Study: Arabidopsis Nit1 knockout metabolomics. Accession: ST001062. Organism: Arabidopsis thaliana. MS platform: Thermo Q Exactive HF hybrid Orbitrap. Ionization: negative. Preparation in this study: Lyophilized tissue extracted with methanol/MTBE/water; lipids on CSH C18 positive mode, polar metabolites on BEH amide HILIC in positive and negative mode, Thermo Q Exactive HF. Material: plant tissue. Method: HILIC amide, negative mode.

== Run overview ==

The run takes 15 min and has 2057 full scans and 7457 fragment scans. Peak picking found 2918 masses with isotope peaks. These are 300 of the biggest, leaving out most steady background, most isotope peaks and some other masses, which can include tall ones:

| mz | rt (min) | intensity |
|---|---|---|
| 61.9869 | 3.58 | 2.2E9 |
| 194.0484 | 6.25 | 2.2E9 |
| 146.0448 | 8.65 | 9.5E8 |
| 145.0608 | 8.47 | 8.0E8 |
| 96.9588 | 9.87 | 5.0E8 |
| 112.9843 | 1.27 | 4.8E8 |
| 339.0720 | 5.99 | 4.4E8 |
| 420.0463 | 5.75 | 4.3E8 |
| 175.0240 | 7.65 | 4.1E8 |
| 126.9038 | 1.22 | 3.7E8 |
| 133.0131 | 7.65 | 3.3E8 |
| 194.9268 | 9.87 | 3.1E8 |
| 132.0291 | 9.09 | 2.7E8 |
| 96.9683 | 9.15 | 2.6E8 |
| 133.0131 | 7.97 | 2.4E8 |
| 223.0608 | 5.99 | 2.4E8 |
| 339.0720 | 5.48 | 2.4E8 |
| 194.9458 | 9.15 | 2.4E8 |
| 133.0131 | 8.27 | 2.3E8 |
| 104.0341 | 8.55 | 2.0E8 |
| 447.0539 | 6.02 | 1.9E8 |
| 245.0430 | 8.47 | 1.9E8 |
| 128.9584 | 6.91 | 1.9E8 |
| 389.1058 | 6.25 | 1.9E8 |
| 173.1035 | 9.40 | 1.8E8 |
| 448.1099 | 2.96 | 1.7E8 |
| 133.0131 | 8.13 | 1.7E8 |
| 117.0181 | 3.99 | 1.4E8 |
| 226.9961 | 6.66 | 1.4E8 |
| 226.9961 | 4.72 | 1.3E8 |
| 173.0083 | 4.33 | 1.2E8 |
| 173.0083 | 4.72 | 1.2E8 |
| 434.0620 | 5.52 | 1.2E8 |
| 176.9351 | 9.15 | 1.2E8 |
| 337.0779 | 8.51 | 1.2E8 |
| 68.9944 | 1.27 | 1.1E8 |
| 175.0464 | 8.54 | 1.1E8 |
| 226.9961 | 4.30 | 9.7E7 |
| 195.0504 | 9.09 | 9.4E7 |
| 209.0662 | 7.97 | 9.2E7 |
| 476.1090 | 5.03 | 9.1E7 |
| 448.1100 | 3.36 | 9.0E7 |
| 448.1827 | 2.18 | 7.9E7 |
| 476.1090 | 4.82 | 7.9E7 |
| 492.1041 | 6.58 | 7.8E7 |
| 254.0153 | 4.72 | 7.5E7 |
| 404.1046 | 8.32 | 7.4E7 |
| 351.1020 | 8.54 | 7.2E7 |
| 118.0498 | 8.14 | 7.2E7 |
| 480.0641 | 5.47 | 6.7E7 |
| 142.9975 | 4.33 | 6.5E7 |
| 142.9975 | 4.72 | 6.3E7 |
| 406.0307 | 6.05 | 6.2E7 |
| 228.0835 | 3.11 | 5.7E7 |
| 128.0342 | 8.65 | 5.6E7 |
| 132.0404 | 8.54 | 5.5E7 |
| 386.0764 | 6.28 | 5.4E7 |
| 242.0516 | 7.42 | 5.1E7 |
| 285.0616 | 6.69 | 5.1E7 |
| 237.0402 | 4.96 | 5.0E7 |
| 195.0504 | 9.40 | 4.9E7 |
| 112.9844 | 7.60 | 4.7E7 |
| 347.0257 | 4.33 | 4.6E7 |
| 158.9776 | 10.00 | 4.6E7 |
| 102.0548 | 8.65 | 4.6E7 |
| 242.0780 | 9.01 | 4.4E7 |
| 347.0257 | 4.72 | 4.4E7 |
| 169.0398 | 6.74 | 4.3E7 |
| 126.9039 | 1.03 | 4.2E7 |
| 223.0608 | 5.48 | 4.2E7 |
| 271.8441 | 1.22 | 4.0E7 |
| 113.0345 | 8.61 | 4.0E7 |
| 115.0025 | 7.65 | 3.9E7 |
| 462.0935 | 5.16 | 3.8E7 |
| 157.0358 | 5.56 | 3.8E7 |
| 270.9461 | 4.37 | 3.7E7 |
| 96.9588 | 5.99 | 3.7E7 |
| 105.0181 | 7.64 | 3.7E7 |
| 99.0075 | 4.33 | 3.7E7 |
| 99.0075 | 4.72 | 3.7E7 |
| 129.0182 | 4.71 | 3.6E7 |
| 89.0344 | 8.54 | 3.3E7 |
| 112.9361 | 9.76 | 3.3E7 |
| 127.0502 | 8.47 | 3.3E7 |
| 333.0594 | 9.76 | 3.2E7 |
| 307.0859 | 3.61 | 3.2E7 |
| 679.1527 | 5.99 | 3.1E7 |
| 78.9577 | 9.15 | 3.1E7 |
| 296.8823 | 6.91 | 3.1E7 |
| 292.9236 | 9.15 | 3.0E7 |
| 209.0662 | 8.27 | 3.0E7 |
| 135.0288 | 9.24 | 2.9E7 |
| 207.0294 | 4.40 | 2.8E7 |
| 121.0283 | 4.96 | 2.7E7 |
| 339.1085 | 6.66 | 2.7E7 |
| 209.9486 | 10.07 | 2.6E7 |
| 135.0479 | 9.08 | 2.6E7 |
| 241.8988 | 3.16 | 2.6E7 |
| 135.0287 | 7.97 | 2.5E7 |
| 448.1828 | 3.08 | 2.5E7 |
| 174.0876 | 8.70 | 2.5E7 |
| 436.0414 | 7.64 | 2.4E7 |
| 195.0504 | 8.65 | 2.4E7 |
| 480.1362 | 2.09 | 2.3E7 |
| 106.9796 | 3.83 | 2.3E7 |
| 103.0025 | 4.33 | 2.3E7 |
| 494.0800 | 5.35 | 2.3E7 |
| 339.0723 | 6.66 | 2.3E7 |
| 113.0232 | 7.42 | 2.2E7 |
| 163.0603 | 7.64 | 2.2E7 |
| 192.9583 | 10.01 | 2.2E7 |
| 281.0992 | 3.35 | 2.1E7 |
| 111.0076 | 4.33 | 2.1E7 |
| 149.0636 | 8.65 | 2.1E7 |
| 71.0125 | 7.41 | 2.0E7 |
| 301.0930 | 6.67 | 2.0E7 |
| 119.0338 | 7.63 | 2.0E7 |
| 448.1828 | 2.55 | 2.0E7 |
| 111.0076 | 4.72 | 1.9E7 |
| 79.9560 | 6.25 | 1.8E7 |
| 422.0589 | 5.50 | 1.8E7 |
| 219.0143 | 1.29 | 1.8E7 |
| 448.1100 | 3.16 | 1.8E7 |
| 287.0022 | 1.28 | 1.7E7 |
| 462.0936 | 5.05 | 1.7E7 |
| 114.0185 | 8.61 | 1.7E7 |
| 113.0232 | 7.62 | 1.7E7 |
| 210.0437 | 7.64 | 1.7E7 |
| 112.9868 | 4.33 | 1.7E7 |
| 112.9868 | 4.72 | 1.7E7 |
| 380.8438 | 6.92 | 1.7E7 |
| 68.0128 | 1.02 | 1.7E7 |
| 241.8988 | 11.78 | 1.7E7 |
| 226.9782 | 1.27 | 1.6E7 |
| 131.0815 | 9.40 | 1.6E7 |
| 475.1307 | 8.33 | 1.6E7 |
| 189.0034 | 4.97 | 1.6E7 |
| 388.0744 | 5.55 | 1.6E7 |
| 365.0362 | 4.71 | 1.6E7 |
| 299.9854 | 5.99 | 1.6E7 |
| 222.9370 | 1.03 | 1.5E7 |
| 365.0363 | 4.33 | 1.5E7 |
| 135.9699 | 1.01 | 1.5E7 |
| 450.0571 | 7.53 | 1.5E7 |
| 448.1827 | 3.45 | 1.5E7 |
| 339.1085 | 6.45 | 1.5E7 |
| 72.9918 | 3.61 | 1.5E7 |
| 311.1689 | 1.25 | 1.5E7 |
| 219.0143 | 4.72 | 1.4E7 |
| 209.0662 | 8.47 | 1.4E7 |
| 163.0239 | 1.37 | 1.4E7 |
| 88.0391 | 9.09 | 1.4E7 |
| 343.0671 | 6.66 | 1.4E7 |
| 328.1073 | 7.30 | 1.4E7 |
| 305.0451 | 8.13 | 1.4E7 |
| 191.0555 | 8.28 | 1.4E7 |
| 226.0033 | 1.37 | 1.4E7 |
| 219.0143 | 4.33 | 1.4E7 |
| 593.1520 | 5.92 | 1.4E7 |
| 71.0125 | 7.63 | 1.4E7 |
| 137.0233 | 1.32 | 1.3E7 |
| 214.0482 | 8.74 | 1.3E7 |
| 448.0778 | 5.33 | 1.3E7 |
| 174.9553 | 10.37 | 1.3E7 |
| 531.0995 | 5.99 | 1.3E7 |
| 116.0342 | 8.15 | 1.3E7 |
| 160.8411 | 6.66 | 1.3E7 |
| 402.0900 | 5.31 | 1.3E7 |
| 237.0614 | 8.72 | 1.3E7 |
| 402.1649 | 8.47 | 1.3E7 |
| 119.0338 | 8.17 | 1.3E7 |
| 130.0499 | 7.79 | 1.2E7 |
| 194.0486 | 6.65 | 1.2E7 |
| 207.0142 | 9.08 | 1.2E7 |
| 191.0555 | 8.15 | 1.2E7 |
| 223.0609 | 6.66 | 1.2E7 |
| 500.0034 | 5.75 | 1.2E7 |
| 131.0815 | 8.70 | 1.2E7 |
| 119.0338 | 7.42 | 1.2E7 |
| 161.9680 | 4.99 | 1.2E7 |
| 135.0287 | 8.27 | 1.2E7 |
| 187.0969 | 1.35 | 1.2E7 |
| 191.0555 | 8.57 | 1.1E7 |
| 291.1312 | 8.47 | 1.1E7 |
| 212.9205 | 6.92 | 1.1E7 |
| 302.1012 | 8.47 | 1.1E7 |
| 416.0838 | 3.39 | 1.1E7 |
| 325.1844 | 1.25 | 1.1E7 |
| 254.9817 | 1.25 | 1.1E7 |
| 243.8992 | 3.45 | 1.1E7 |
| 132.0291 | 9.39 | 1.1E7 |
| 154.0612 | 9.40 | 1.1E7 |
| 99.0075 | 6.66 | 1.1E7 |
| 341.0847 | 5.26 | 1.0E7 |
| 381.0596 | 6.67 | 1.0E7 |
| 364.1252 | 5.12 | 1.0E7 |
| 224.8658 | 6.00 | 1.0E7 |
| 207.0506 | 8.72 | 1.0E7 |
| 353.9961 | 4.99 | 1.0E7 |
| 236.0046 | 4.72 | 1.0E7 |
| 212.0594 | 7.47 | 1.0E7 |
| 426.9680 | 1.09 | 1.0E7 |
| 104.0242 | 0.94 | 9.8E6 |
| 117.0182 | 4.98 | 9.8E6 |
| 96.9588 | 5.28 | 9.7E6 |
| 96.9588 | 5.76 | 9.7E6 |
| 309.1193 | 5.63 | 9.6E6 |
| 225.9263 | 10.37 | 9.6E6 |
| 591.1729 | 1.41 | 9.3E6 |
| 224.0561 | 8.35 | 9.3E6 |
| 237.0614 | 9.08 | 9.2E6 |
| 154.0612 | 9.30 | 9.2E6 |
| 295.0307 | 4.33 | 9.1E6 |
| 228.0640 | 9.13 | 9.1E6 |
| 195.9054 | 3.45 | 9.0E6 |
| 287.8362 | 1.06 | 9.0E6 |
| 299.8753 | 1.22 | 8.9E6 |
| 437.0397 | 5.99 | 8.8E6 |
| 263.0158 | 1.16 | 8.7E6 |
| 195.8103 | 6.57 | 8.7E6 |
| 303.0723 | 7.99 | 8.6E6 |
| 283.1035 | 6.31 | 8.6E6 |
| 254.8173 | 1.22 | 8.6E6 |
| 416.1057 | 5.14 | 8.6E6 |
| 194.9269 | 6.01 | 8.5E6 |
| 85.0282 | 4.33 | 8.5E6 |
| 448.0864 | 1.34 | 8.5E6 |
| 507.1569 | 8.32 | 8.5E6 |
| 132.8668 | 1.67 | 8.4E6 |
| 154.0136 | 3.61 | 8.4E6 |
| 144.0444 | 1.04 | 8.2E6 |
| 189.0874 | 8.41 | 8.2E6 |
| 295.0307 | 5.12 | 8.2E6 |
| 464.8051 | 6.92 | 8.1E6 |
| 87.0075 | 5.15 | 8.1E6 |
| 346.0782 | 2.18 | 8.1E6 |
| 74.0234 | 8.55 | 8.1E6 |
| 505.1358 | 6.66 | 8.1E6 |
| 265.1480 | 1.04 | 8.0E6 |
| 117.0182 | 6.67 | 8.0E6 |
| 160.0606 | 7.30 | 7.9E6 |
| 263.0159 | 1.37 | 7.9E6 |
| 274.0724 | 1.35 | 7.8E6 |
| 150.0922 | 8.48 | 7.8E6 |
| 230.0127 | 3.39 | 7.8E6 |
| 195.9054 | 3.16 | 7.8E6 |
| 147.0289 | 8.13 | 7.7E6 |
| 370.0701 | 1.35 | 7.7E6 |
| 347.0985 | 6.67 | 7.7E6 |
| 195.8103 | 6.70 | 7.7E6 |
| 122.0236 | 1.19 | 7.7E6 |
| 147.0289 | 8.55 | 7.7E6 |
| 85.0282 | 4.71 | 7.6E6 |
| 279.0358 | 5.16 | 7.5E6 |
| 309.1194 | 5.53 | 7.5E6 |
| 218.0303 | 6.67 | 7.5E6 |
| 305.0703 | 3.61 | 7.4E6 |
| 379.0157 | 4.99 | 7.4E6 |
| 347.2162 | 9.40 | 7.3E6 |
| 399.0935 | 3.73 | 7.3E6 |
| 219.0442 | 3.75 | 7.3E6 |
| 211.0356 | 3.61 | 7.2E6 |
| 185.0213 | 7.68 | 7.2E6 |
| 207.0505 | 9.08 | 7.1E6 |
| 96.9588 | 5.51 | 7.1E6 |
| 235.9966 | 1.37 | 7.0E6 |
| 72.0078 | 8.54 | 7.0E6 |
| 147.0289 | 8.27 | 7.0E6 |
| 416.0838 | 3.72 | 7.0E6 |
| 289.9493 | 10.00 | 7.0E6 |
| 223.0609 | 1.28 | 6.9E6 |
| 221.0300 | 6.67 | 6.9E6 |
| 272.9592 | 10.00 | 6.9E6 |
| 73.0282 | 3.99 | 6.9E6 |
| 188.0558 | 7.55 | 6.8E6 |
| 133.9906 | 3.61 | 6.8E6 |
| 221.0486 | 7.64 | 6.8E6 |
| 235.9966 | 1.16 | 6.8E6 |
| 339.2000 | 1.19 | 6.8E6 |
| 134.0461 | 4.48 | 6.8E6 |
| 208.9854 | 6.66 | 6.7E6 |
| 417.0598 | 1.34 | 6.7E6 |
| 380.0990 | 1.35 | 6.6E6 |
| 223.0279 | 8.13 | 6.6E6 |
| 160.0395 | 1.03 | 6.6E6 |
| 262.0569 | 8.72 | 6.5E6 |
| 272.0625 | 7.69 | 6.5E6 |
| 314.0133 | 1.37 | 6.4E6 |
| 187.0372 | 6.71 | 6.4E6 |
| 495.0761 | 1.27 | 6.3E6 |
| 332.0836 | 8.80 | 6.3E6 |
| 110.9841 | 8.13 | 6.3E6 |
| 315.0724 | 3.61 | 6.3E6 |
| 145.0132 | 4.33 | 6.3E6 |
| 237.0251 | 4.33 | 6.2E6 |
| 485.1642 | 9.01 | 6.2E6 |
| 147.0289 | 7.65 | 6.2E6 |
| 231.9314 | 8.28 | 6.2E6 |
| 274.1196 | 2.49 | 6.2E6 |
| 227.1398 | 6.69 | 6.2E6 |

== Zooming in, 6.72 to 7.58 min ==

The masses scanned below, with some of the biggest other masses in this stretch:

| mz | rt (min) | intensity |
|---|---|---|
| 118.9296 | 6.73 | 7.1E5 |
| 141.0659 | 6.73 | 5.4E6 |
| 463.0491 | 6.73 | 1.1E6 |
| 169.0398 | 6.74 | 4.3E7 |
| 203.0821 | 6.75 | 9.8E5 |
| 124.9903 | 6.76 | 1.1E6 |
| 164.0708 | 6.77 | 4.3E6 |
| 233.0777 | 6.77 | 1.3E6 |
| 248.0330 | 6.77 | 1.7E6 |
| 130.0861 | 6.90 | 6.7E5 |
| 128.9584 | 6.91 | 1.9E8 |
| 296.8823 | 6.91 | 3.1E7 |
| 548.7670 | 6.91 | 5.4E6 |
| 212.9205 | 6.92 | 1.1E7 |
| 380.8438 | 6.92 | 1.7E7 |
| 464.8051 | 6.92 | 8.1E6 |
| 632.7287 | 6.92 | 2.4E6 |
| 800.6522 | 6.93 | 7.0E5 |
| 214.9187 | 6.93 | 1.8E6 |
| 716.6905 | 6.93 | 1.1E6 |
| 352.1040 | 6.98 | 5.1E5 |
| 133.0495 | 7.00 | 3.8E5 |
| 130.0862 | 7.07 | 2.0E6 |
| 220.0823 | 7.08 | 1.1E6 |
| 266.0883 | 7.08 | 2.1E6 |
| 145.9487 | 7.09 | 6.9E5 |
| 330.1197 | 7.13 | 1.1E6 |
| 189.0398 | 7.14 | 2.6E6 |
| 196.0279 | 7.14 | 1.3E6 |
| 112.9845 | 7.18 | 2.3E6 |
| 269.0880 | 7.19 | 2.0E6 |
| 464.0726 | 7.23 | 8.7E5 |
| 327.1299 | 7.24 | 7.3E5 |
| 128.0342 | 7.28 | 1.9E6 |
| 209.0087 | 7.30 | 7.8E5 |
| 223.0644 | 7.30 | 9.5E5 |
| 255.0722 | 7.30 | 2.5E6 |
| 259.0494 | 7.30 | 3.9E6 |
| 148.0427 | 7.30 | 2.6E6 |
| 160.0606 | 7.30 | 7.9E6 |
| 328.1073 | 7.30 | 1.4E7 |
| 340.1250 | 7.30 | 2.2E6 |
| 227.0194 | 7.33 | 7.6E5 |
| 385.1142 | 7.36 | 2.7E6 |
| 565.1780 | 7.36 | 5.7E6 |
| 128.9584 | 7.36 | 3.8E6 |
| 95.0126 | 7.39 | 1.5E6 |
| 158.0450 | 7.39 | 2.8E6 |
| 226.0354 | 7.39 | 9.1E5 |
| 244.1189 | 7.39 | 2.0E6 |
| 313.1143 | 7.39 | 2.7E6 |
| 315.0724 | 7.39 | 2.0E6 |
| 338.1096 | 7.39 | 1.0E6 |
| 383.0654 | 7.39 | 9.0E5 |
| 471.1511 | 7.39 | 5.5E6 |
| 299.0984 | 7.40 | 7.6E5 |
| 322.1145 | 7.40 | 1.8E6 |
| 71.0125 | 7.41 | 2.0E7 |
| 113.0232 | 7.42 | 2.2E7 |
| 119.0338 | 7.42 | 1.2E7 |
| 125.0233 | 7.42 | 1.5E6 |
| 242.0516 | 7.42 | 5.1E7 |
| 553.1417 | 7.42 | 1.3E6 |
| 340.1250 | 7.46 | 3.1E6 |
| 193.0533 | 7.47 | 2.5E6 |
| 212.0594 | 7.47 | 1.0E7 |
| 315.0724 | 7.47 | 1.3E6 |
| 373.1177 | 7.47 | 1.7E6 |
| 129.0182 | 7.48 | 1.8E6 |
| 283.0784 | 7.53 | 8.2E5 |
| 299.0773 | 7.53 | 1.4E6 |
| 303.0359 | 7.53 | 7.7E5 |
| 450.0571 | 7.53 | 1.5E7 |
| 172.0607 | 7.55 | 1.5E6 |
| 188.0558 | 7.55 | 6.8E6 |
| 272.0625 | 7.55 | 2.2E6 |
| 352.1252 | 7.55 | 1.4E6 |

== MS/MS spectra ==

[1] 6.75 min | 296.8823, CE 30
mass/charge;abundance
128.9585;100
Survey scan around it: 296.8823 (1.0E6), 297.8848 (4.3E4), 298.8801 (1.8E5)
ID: Likely inorganic or metal-containing ion.

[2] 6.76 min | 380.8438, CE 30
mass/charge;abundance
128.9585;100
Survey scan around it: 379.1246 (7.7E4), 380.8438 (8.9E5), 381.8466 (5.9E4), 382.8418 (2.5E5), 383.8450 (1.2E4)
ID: Likely inorganic or metal-containing ion.

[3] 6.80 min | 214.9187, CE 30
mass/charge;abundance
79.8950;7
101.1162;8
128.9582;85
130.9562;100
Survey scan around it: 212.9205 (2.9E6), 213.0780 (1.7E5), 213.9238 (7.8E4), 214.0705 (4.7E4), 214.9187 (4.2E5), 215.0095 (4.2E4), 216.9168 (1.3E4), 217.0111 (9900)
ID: Likely inorganic or metal-containing ion.

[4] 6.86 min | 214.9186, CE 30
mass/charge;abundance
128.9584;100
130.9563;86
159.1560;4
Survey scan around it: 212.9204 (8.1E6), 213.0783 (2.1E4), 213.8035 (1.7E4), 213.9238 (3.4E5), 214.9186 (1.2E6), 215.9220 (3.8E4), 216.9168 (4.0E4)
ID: Likely inorganic or metal-containing ion.

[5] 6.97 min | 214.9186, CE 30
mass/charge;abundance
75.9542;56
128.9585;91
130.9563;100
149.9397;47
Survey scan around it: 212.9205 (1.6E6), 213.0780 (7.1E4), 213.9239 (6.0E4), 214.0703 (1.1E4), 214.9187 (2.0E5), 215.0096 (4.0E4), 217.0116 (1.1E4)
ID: Likely inorganic or metal-containing ion.

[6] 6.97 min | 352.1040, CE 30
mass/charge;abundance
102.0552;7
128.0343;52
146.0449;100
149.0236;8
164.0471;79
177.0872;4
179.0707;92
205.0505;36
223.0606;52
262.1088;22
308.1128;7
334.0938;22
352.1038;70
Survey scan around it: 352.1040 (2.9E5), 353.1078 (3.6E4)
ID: Losses from the precursor: C5H7NO3 to 223.0606. By mass alone: 128.0343 C5H6NO3-, 102.0552 C4H8NO2-. No confident formula. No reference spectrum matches.

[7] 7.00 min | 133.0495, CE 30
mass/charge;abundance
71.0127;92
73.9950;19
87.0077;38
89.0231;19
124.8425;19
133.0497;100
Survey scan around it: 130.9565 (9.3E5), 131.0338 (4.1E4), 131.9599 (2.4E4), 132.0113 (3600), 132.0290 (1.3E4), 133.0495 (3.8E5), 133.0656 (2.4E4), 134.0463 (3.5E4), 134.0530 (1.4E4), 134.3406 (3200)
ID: Best ion formula, uncertain: C5H9O4-. This scan alone may not settle the call.
Peak formulas, by exact mass: 133.0497 C5H9O4- (precursor); 89.0231 C3H5O3- (C2H4O lost); 87.0077 C3H3O3- (C2H6O lost); 71.0127 C3H3O2- (C2H6O2 lost)

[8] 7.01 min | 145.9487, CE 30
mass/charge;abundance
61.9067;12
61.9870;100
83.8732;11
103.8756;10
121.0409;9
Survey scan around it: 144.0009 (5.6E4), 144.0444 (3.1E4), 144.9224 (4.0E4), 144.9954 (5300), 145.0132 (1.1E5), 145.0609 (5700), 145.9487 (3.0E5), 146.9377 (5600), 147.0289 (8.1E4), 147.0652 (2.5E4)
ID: Likely inorganic or metal-containing ion.

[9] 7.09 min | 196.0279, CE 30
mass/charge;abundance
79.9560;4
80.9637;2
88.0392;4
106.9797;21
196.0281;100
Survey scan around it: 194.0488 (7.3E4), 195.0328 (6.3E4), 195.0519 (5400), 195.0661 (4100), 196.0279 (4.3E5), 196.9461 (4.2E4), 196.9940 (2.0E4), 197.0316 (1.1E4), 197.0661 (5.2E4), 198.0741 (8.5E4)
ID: Likely formula C5H11NO5S ([M-H]-, ion C5H10NO5S-).
Peak formulas, by exact mass: 196.0281 C5H10NO5S- (precursor); 106.9797 C2H3O3S- (C3H7NO2 lost); 88.0392 C3H6NO2-; 80.9637 HO3S-
Chance of each structure for C5H11NO5S [M-H]-: CN(CCS(=O)(=O)O)CC(=O)O (in silico) (14%); Tauropine, CC(NCCS(=O)(=O)O)C(=O)O (13%); none of these (73%)

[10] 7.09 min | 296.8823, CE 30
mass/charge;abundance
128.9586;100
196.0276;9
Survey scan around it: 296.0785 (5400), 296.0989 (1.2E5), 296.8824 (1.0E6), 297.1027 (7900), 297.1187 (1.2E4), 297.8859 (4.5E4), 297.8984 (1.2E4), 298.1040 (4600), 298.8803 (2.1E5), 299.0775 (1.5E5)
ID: Likely inorganic or metal-containing ion.

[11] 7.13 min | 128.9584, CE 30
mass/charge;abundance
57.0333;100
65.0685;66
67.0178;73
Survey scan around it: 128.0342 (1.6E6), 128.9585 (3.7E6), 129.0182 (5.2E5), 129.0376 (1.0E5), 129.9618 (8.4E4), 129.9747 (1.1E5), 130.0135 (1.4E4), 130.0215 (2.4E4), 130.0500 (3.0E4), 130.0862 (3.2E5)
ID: Best ion formula, uncertain: C3HN2S2-. Some main peaks are unassigned, so the spectrum may be mixed.

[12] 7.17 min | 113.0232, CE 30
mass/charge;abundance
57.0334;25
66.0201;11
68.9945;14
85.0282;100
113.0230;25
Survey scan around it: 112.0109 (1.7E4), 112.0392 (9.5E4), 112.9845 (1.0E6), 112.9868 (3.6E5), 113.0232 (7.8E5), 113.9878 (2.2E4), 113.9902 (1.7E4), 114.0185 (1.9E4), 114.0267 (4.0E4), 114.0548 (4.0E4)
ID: Likely formula C5H6O3 ([M-H]-, ion C5H5O3-). The spectrum may be mixed.
Peak formulas, by exact mass: 113.0230 C5H5O3- (precursor); 85.0282 C4H5O2- (CO lost); 57.0334 C3H5O- (C2O2 lost)
Chance of each structure for C5H6O3 [M-H]-: CC1=C(O)C(=O)CO1 (39%); 2-methyloxolane-3,4-dione, CC1OCC(=O)C1=O (6%); 3-hydroxy-2H-pyran-5-one, O=C1C=C(O)COC1 (4%); none of these (51%)

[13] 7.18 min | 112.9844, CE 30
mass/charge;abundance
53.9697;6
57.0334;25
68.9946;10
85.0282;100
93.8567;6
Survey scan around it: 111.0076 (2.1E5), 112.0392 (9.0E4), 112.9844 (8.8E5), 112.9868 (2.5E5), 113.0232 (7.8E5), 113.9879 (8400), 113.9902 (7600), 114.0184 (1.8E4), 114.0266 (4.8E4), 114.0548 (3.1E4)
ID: Ion formula C2F3O2-; adduct and structure open. Some main peaks are unassigned, so the spectrum may be mixed. The spectrum may be mixed.

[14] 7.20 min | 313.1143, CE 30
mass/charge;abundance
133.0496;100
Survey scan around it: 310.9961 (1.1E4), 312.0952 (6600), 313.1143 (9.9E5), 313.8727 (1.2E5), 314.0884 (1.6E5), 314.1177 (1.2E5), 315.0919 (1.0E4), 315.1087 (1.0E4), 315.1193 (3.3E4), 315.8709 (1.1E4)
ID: Best ion formula, uncertain: C11H21O10-.
Peak formulas, by exact mass: 133.0496 C5H9O4-

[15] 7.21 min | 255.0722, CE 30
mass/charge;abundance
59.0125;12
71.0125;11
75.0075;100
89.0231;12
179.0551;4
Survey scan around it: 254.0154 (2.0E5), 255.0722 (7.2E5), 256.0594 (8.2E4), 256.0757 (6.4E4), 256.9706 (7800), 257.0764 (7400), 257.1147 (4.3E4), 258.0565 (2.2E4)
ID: Best ion formula, uncertain: C8H15O9-.
Peak formulas, by exact mass: 179.0551 C6H11O6- (C2H4O3 lost); 89.0231 C3H5O3-; 75.0075 C2H3O3-; 71.0125 C3H3O2-; 59.0125 C2H3O2-
Chance of each structure for C8H16O9 [M-H]-: O=C(CO)OC(O)C(O)C(O)C(O)C(O)CO (19%); 2,3,4,5,6,7,8-heptahydroxyoctanoic acid, O=C(O)C(O)C(O)C(O)C(O)C(O)C(O)CO (8%); 2-[(2R,3S,4R,5R)-1,2,3,4,5,6-hexahydroxyhexoxy]acetic acid, O=C(O)COC(O)C(O)C(O)C(O)C(O)CO (7%); none of these (66%)

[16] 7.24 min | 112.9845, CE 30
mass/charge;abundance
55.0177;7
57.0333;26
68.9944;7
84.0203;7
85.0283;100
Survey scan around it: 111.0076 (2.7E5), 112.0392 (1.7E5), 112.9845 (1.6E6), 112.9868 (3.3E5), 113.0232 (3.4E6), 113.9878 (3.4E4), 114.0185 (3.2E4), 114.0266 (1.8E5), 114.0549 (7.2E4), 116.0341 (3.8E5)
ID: Ion formula C2F3O2-; adduct and structure open. Some main peaks are unassigned, so the spectrum may be mixed. The spectrum may be mixed.

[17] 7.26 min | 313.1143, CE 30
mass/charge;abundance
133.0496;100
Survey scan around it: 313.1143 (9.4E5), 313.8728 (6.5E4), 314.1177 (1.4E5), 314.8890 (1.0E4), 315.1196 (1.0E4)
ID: Best ion formula, uncertain: C11H21O10-.
Peak formulas, by exact mass: 133.0496 C5H9O4-

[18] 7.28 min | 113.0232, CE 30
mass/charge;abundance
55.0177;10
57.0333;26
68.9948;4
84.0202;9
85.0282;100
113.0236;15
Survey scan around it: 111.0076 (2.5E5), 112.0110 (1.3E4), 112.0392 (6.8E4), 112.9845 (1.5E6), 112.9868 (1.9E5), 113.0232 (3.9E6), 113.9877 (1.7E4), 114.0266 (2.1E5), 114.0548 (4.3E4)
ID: Likely formula C5H6O3 ([M-H]-, ion C5H5O3-).
Peak formulas, by exact mass: 113.0236 C5H5O3- (precursor); 85.0282 C4H5O2- (CO lost); 57.0333 C3H5O- (C2O2 lost); 55.0177 C3H3O- (C2H2O2 lost)
Chance of each structure for C5H6O3 [M-H]-: CC1=C(O)C(=O)CO1 (39%); 2-methyloxolane-3,4-dione, CC1OCC(=O)C1=O (6%); 3-hydroxy-2H-pyran-5-one, O=C1C=C(O)COC1 (4%); none of these (51%)

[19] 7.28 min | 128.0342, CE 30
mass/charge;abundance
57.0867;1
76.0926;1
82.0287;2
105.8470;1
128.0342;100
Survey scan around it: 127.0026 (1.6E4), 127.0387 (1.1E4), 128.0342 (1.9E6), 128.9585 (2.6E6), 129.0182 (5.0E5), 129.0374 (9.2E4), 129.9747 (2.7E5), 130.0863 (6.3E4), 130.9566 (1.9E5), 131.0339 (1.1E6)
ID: Ion formula C5H6NO3-; adduct and structure open. This scan alone may not settle the call.

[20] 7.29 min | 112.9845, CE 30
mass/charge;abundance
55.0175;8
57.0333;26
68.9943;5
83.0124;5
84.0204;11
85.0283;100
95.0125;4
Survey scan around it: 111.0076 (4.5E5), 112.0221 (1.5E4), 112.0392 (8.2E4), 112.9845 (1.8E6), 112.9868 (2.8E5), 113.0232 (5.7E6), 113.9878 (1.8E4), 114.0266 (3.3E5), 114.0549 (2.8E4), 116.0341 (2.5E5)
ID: Ion formula C2F3O2-; adduct and structure open. Some main peaks are unassigned, so the spectrum may be mixed. The spectrum may be mixed.

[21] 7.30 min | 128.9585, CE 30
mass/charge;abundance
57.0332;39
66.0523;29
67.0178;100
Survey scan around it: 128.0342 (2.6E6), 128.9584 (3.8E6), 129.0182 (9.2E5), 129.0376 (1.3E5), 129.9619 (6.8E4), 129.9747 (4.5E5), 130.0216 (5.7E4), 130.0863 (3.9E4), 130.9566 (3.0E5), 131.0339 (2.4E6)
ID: Best ion formula, uncertain: C3HN2S2-. Some main peaks are unassigned, so the spectrum may be mixed.

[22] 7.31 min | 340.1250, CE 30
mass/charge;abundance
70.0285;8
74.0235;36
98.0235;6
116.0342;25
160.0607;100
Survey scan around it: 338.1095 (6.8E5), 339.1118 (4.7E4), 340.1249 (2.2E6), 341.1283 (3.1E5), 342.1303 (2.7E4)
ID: Best ion formula, uncertain: C12H22NO10-. This ion alone may not settle the call.
Peak formulas, by exact mass: 160.0607 C6H10NO4-; 116.0342 C4H6NO3-; 98.0235 C4H4NO2-; 74.0235 C2H4NO2-; 70.0285 C3H4NO-

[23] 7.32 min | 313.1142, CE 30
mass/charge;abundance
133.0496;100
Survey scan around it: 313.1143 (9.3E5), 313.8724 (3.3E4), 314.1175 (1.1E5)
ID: Best ion formula, uncertain: C11H21O10-.
Peak formulas, by exact mass: 133.0496 C5H9O4-

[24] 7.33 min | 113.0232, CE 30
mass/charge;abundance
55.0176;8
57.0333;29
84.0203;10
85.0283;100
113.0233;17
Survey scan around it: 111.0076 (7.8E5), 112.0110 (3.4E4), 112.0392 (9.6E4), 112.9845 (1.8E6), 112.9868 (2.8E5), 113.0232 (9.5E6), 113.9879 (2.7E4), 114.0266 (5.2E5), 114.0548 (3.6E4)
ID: Likely formula C5H6O3 ([M-H]-, ion C5H5O3-).
Peak formulas, by exact mass: 113.0233 C5H5O3- (precursor); 85.0283 C4H5O2- (CO lost); 57.0333 C3H5O- (C2O2 lost); 55.0176 C3H3O- (C2H2O2 lost)
Chance of each structure for C5H6O3 [M-H]-: CC1=C(O)C(=O)CO1 (39%); 2-methyloxolane-3,4-dione, CC1OCC(=O)C1=O (6%); 3-hydroxy-2H-pyran-5-one, O=C1C=C(O)COC1 (4%); none of these (51%)

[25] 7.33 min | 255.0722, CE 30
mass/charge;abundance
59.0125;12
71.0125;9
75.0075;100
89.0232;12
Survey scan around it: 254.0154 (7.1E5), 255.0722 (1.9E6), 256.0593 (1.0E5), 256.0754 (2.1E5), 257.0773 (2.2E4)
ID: Best ion formula, uncertain: C8H15O9-.
Peak formulas, by exact mass: 89.0232 C3H5O3-; 75.0075 C2H3O3-; 71.0125 C3H3O2-; 59.0125 C2H3O2-
Chance of each structure for C8H16O9 [M-H]-: O=C(CO)OC(O)C(O)C(O)C(O)C(O)CO (19%); 2,3,4,5,6,7,8-heptahydroxyoctanoic acid, O=C(O)C(O)C(O)C(O)C(O)C(O)C(O)CO (8%); 2-[(2R,3S,4R,5R)-1,2,3,4,5,6-hexahydroxyhexoxy]acetic acid, O=C(O)COC(O)C(O)C(O)C(O)C(O)CO (7%); none of these (66%)

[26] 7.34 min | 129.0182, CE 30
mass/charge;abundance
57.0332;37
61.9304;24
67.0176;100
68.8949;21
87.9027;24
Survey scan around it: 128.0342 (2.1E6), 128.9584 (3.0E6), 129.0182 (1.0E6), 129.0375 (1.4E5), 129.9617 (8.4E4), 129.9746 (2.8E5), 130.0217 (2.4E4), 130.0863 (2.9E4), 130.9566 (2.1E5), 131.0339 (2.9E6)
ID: Ion formula C5H5O4-; adduct and structure open. This scan alone may not settle the call. The spectrum may be mixed.
Peak formulas, by exact mass: 67.0176 C4H3O- (CH2O3 lost); 57.0332 C3H5O- (C2O3 lost)

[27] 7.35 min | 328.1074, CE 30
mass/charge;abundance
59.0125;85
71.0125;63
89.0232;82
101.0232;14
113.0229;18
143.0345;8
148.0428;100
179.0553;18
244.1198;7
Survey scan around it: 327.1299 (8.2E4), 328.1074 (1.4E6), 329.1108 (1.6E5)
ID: Losses from the precursor: C6H12O6 to 148.0428. By mass alone: 113.0229 C5H5O3-, 101.0232 C4H5O3-, 89.0232 C3H5O3-, 71.0125 C3H3O2-, 59.0125 C2H3O2-. Possible markers: 113.0229 (hexuronic acid or hexose fragment), 89.0232 (lactate). Ranked ion formulas (unconfirmed): C11H22NO8S- 0.39; C11H24NO6P2- 0.31. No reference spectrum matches.

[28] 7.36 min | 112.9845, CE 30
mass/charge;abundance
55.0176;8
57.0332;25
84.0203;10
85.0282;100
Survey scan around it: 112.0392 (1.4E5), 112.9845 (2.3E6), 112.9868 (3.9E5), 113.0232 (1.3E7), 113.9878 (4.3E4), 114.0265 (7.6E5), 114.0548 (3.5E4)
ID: No confident formula. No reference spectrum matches. The spectrum may be mixed.

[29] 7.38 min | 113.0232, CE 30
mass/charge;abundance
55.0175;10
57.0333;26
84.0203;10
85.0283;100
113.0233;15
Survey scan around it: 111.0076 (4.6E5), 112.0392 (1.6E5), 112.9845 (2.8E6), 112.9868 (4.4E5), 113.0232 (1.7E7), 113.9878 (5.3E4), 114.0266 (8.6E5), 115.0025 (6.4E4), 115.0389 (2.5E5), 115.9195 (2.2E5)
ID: Likely formula C5H6O3 ([M-H]-, ion C5H5O3-).
Peak formulas, by exact mass: 113.0233 C5H5O3- (precursor); 85.0283 C4H5O2- (CO lost); 57.0333 C3H5O- (C2O2 lost); 55.0175 C3H3O- (C2H2O2 lost)
Chance of each structure for C5H6O3 [M-H]-: CC1=C(O)C(=O)CO1 (39%); 2-methyloxolane-3,4-dione, CC1OCC(=O)C1=O (6%); 3-hydroxy-2H-pyran-5-one, O=C1C=C(O)COC1 (4%); none of these (51%)

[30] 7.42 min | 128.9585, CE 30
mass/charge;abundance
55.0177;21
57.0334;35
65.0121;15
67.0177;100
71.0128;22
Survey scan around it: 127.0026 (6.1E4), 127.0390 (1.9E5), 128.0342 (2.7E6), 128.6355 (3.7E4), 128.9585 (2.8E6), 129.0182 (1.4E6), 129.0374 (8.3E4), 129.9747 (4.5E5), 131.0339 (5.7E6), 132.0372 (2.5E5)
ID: No confident formula. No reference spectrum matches.

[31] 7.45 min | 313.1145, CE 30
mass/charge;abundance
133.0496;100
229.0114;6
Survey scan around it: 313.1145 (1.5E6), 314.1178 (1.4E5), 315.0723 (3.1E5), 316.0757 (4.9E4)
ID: Best ion formula, uncertain: C11H21O10-. This scan alone may not settle the call.
Peak formulas, by exact mass: 133.0496 C5H9O4-

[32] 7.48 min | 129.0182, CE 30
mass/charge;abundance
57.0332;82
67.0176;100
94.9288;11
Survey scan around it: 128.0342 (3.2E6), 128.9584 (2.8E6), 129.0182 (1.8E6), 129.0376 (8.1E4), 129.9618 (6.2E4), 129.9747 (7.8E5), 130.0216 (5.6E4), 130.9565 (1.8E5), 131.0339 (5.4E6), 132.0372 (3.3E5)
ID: Best ion formula, uncertain: C5H5O4-. The spectrum may be mixed.
Peak formulas, by exact mass: 67.0176 C4H3O- (CH2O3 lost); 57.0332 C3H5O- (C2O3 lost)

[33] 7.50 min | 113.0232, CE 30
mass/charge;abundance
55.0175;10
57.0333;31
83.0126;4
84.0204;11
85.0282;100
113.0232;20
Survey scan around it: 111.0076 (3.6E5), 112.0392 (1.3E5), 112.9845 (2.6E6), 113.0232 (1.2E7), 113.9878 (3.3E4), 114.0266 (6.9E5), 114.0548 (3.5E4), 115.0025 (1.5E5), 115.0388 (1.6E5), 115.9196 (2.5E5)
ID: Likely formula C5H6O3 ([M-H]-, ion C5H5O3-).
Peak formulas, by exact mass: 113.0232 C5H5O3- (precursor); 85.0282 C4H5O2- (CO lost); 83.0126 C4H3O2- (CH2O lost); 57.0333 C3H5O- (C2O2 lost); 55.0175 C3H3O- (C2H2O2 lost)
Chance of each structure for C5H6O3 [M-H]-: CC1=C(O)C(=O)CO1 (39%); 2-methyloxolane-3,4-dione, CC1OCC(=O)C1=O (6%); 3-hydroxy-2H-pyran-5-one, O=C1C=C(O)COC1 (4%); none of these (51%)

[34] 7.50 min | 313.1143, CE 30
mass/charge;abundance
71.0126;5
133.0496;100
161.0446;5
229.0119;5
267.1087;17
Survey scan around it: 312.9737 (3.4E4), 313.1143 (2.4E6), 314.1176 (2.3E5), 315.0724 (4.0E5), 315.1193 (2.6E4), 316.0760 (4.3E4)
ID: Best ion formula, uncertain: C11H21O10-.
Peak formulas, by exact mass: 161.0446 C6H9O5-; 133.0496 C5H9O4-; 71.0126 C3H3O2-

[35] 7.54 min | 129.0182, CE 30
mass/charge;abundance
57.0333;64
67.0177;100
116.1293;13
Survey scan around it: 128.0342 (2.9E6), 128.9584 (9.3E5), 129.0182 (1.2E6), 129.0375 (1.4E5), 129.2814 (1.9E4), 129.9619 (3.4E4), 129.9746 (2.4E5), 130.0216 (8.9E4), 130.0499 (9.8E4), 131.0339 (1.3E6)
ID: Ion formula C5H5O4-; adduct and structure open. This scan alone may not settle the call.
Peak formulas, by exact mass: 67.0177 C4H3O- (CH2O3 lost); 57.0333 C3H5O- (C2O3 lost)

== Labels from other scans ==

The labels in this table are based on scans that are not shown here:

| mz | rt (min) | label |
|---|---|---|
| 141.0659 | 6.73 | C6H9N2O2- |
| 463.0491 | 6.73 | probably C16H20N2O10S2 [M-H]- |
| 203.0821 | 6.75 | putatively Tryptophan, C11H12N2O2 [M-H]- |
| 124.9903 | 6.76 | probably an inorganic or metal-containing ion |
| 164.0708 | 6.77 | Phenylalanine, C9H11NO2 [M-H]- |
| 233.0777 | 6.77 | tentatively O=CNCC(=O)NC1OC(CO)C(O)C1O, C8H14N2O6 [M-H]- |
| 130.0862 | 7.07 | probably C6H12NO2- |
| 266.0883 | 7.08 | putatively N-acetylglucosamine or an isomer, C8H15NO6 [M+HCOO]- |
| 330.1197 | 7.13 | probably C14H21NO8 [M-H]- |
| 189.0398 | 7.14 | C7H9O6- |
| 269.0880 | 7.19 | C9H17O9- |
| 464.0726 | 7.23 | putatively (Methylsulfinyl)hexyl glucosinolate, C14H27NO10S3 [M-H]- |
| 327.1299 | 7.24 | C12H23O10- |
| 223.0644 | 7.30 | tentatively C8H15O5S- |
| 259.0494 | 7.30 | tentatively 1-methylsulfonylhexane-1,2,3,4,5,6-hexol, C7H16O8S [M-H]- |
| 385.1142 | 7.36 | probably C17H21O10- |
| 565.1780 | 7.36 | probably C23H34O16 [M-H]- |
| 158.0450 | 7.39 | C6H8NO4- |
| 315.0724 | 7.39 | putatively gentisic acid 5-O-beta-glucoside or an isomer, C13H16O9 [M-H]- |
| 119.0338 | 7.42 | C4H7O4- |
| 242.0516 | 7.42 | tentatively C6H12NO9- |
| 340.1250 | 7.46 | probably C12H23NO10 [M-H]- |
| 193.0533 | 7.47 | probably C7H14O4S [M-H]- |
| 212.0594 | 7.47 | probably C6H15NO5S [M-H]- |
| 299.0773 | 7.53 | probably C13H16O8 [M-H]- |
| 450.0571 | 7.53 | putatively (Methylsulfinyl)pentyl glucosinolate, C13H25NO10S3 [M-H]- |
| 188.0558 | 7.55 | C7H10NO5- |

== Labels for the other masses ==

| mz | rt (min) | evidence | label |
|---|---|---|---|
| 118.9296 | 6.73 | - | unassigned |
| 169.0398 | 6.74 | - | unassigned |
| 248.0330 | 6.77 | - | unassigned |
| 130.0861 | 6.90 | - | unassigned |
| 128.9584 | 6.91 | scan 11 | tentatively C3HN2S2- (the spectrum may be mixed) |
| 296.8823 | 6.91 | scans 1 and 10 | probably an inorganic or metal-containing ion |
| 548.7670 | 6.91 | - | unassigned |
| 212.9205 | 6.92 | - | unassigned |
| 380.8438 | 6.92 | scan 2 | probably an inorganic or metal-containing ion |
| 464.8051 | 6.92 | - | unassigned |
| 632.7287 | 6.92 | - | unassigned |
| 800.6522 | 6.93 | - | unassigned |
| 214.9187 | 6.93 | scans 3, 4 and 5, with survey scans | probably an isotope peak of 212.9205 |
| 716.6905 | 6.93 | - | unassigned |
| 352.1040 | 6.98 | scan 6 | unassigned |
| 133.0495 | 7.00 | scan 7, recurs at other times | tentatively C5H9O4- (perhaps background, or a peak's tail) |
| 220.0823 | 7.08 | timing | probably [M-H]- of the molecule that gives 266.0883 (putatively N-acetylglucosamine or an isomer) |
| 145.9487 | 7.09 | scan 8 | probably an inorganic or metal-containing ion |
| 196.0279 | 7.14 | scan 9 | probably C5H11NO5S [M-H]- |
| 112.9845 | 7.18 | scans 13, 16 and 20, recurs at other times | probably C2F3O2- (the spectrum may be mixed) (perhaps background, or a peak's tail) |
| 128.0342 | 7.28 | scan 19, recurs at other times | probably C5H6NO3- (perhaps background, or a peak's tail) |
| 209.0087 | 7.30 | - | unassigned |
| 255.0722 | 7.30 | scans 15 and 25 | tentatively C8H15O9- |
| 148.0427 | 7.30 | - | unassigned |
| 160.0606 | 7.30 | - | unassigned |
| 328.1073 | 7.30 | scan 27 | unassigned |
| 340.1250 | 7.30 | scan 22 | tentatively C12H22NO10- |
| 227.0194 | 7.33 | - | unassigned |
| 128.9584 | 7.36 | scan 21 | tentatively C3HN2S2- (the spectrum may be mixed) |
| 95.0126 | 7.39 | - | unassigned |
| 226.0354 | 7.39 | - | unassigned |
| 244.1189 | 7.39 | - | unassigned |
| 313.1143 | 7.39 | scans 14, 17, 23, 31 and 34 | tentatively C11H21O10- |
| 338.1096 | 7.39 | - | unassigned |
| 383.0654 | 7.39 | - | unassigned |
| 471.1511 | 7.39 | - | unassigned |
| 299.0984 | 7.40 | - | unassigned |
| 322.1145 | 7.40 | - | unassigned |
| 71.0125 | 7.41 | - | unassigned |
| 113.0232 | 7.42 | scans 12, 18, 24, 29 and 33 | probably C5H6O3 [M-H]- (the spectrum may be mixed) |
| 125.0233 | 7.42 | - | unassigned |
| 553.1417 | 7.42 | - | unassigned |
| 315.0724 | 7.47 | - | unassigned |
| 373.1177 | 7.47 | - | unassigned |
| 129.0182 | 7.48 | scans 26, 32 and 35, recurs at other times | probably C5H5O4- (the spectrum may be mixed) (perhaps background, or a peak's tail) |
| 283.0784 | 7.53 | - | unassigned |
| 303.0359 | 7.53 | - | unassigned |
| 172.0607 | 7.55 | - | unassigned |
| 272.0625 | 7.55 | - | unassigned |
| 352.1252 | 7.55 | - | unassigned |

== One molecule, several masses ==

- At 7.08 min, 2 masses probably come from one molecule, putatively N-acetylglucosamine or an isomer (C8H15NO6): 266.0883 [M+HCOO]- and 220.0823 [M-H]-.